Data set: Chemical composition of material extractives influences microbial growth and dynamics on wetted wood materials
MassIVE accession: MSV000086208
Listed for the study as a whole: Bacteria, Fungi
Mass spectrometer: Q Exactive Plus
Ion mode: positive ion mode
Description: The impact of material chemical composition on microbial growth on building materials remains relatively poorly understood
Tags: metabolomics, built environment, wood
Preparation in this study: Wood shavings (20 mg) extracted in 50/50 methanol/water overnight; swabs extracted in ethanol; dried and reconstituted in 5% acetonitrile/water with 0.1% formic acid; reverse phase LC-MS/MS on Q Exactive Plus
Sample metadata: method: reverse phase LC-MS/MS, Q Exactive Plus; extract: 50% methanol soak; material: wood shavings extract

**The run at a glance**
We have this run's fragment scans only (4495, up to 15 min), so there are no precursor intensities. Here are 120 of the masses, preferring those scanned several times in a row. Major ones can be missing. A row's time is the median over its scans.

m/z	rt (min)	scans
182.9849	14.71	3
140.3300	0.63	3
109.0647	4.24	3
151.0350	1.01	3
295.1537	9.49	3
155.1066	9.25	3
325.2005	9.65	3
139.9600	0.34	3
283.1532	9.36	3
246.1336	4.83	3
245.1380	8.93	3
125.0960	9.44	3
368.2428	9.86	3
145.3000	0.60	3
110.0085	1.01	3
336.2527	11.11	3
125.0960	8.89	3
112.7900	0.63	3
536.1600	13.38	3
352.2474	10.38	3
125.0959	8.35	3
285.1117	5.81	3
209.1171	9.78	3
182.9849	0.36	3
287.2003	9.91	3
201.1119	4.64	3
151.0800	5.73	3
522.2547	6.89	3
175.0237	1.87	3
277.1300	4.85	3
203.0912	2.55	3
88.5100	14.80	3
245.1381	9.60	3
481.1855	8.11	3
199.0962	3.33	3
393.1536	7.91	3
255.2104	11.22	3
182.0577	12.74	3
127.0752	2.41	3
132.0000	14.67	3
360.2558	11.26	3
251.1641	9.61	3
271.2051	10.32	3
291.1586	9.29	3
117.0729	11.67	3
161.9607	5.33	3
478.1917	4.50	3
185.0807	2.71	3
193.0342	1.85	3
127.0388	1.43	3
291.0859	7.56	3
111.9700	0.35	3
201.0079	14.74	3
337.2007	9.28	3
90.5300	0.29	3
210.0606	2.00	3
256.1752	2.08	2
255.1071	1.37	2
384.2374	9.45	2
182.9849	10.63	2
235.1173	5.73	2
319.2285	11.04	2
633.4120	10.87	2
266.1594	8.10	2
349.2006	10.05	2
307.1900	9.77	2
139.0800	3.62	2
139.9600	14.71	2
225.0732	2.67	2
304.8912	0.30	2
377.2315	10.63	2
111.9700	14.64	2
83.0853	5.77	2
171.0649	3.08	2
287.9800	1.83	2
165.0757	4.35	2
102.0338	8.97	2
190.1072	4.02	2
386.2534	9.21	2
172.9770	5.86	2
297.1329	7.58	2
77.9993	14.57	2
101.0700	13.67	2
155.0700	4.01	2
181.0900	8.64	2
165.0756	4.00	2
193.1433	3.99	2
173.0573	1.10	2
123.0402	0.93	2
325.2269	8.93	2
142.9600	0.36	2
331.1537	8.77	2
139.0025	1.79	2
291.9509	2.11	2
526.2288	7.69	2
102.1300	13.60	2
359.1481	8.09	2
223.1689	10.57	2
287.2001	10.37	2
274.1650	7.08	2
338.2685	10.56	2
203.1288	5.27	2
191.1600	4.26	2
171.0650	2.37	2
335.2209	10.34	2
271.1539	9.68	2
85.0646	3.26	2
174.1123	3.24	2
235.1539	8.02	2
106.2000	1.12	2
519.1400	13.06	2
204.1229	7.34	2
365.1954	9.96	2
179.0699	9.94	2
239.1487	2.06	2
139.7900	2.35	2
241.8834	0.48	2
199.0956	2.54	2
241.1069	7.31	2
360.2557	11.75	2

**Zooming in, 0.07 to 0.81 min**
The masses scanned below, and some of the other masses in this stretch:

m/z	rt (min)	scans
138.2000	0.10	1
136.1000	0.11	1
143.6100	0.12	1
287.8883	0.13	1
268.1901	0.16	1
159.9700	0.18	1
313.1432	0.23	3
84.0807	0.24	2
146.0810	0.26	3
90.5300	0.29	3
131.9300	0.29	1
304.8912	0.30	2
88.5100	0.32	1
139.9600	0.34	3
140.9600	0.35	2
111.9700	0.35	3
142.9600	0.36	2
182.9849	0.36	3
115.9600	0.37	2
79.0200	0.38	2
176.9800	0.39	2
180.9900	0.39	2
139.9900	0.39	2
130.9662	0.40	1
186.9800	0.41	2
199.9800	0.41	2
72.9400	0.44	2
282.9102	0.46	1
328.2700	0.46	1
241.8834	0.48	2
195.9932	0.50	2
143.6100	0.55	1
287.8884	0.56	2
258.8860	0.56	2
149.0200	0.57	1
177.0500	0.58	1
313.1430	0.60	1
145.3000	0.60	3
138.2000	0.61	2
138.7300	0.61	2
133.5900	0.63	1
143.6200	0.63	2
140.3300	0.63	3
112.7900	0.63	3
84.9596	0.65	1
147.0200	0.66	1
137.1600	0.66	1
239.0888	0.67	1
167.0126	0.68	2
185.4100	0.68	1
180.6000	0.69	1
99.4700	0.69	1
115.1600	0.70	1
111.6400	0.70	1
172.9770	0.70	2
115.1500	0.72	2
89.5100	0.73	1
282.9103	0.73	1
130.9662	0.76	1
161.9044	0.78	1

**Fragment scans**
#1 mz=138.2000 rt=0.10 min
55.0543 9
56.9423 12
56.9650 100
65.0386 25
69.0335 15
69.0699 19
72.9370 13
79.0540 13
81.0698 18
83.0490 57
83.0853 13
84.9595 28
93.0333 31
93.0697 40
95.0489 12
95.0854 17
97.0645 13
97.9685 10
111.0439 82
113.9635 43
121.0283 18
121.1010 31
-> Unassigned.

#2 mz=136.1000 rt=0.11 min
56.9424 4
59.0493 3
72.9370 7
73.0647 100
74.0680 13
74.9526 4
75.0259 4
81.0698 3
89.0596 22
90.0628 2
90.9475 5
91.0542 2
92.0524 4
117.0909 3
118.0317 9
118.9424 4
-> No annotation.

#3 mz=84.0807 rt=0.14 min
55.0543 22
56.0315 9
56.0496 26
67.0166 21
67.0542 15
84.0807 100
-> The ion is C5H10N+.
Peaks: 55.0543 C4H7+ (CH3N lost); 56.0496 C3H6N+ (C2H4 lost); 67.0542 C5H7+ (NH3 lost); 84.0807 C5H10N+ precursor

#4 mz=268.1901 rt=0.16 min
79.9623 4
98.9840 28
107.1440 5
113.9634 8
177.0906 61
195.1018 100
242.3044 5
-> The ion is C15H26NO3+.
Peaks: 195.1018 C11H15O3+ (C4H11N lost)

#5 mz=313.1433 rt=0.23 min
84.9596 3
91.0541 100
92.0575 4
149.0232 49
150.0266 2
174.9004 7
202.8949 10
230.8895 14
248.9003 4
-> Benzyl butyl phthalate, CCCCOC(=O)c1ccccc1C(=O)OCc1ccccc1 or a close isomer (C19H20O4, [M+H]+). Class: Benzene and substituted derivatives.
Peaks: 91.0541 C7H7+; 149.0232 C8H5O3+
Structure candidates for C19H20O4 [M+H]+, most likely first: Benzyl butyl phthalate, CCCCOC(=O)c1ccccc1C(=O)OCc1ccccc1 0.47; other 0.53

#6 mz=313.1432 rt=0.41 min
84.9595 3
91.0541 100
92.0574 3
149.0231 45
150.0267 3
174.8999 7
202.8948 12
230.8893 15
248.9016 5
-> Benzyl butyl phthalate, CCCCOC(=O)c1ccccc1C(=O)OCc1ccccc1 or a close isomer (C19H20O4, [M+H]+). Class: Benzene and substituted derivatives.
Peaks: 91.0541 C7H7+; 149.0231 C8H5O3+
Structure candidates for C19H20O4 [M+H]+, most likely first: Benzyl butyl phthalate, CCCCOC(=O)c1ccccc1C(=O)OCc1ccccc1 0.47; other 0.53

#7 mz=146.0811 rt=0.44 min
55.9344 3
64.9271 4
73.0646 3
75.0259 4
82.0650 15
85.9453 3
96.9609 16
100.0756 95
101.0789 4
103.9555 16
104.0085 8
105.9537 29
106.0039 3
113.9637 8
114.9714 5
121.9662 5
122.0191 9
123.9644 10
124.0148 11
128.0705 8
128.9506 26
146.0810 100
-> C6H12NO3+; most likely C6H11NO3 as [M+H]+. No structure assigned. Class: Carboxylic acids and derivatives.
Peaks: 82.0650 C5H8N+ (CH2O2 + H2O lost); 100.0756 C5H10NO+ (CH2O2 lost); 128.0705 C6H10NO2+ (H2O lost); 146.0810 C6H12NO3+ precursor

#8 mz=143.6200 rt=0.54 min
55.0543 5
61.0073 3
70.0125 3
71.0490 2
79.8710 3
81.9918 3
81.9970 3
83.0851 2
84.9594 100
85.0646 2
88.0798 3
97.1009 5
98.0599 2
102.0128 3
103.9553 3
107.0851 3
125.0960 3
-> Unknown.

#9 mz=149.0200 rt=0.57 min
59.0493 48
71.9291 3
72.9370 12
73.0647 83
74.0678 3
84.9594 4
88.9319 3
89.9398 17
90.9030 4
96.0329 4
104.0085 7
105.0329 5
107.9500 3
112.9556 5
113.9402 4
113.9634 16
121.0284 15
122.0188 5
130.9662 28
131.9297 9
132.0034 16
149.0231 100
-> Unknown.

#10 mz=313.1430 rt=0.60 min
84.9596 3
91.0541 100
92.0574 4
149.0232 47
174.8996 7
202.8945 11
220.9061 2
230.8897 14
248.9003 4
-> Benzyl butyl phthalate, CCCCOC(=O)c1ccccc1C(=O)OCc1ccccc1 or a close isomer (C19H20O4, [M+H]+). Class: Benzene and substituted derivatives.
Peaks: 91.0541 C7H7+; 149.0232 C8H5O3+
Structure candidates for C19H20O4 [M+H]+, most likely first: Benzyl butyl phthalate, CCCCOC(=O)c1ccccc1C(=O)OCc1ccccc1 0.47; other 0.53

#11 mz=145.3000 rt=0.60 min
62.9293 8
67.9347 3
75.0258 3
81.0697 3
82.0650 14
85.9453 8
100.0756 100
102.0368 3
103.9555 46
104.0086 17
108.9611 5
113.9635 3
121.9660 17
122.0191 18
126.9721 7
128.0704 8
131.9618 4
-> Unassigned.

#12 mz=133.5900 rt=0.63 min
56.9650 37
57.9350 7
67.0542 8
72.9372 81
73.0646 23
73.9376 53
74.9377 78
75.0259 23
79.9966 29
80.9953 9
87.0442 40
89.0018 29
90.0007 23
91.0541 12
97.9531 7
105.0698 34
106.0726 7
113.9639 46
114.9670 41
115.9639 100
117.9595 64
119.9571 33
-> Reads as inorganic or metal-containing ion.

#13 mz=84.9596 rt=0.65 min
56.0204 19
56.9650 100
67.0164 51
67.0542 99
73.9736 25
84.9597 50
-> Mass differences fit CO to 56.9650.

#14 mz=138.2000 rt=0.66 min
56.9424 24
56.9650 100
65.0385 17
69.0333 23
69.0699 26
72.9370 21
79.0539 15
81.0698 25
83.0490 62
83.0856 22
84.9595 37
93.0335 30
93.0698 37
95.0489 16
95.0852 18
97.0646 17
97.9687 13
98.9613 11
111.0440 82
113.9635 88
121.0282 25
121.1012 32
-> Unassigned.

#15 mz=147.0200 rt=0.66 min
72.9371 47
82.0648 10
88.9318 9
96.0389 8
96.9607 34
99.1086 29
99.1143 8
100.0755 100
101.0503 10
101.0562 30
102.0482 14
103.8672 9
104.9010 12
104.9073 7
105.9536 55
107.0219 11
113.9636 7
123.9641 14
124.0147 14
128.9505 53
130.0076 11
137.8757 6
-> Reads as inorganic or metal-containing ion. This scan alone may not settle the call.

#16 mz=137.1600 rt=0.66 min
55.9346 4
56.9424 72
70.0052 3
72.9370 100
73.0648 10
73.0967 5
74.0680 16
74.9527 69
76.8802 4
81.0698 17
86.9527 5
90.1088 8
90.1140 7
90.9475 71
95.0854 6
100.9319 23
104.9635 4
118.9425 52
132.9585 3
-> Not annotated.

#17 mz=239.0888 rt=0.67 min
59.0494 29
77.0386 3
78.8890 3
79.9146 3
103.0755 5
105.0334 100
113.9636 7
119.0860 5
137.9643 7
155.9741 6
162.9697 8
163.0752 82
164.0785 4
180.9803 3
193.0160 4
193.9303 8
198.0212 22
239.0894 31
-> Tentatively Lactone G (AA-DEG), O=C1CCCCC(=O)OCCOCCO1 (C10H16O5, [M+Na]+). This ion alone may not settle the call.
Peaks: 59.0494 C3H7O+; 103.0755 C5H11O2+; 105.0334 C7H5O+; 119.0860 C9H11+; 163.0752 C10H11O2+; 239.0894 C10H16NaO5+ precursor

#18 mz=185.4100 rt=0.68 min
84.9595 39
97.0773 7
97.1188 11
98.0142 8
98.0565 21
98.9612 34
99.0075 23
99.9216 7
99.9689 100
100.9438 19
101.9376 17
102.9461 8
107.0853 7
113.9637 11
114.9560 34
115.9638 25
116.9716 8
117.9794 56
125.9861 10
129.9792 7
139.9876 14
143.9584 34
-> Unknown.

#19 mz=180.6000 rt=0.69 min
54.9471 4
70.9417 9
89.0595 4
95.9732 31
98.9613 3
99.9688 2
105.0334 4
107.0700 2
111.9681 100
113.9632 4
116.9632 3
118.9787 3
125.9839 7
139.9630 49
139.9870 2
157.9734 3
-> Reads as inorganic or metal-containing ion.

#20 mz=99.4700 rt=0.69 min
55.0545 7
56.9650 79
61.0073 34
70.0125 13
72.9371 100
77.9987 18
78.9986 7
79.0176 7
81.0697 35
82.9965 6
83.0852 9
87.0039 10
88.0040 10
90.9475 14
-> Unknown.

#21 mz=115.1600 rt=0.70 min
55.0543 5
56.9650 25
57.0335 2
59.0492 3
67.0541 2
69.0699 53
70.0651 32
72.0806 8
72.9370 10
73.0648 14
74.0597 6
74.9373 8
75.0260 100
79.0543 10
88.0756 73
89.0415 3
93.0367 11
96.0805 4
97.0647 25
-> No annotation.

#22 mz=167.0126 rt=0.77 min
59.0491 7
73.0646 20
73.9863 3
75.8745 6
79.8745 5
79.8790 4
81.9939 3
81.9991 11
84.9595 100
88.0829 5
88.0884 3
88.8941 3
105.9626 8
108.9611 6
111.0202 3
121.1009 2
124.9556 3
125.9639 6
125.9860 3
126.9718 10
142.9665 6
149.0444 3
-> Unknown.

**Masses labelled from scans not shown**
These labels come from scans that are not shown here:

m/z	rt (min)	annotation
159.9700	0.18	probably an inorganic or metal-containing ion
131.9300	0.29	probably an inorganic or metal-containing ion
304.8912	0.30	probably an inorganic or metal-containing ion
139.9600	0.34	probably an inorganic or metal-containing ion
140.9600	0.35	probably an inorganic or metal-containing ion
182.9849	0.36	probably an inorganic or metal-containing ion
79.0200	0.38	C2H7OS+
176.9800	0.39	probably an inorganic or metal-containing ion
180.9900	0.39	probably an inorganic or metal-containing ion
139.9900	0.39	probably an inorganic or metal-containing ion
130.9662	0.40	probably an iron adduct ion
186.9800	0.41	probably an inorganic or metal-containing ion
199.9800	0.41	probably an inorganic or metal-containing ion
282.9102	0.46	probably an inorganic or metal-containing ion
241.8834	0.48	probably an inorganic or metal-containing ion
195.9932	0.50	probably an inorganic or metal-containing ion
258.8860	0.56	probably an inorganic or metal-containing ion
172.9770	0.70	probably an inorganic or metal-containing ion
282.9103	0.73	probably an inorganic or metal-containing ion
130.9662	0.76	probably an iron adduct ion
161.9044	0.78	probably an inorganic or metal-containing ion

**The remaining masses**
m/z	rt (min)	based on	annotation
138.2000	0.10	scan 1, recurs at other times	unknown (perhaps background, or a peak's tail)
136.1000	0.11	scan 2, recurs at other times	unknown (perhaps background, or a peak's tail)
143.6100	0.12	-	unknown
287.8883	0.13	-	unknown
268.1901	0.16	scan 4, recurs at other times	C15H26NO3+ (perhaps background, or a peak's tail)
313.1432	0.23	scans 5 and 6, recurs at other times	Benzyl butyl phthalate or an isomer, C19H20O4 [M+H]+, usually a lab contaminant (perhaps background, or a peak's tail)
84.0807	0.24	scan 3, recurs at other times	C5H10N+ (perhaps background, or a peak's tail)
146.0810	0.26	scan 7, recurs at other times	probably C6H11NO3 [M+H]+ (perhaps background, or a peak's tail)
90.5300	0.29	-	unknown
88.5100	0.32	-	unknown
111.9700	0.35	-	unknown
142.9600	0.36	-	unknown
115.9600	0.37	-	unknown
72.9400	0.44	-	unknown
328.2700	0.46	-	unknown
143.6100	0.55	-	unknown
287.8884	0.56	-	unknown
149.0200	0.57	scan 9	unknown
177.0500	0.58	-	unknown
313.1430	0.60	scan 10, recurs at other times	Benzyl butyl phthalate or an isomer, C19H20O4 [M+H]+, usually a lab contaminant (perhaps background, or a peak's tail)
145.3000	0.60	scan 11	unknown
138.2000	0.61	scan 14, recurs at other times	unknown (perhaps background, or a peak's tail)
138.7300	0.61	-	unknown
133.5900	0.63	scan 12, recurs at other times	probably an inorganic or metal-containing ion (perhaps background, or a peak's tail)
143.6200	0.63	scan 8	unknown
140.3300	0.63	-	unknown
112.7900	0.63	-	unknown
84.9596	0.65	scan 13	unknown
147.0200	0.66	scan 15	probably an inorganic or metal-containing ion
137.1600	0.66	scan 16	unknown
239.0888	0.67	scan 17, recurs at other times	tentatively Lactone G (AA-DEG), C10H16O5 [M+Na]+, usually a lab contaminant (perhaps background, or a peak's tail)
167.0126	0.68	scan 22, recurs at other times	unknown (perhaps background, or a peak's tail)
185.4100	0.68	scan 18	unknown
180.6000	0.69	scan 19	probably an inorganic or metal-containing ion
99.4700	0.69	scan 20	unknown
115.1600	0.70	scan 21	unknown
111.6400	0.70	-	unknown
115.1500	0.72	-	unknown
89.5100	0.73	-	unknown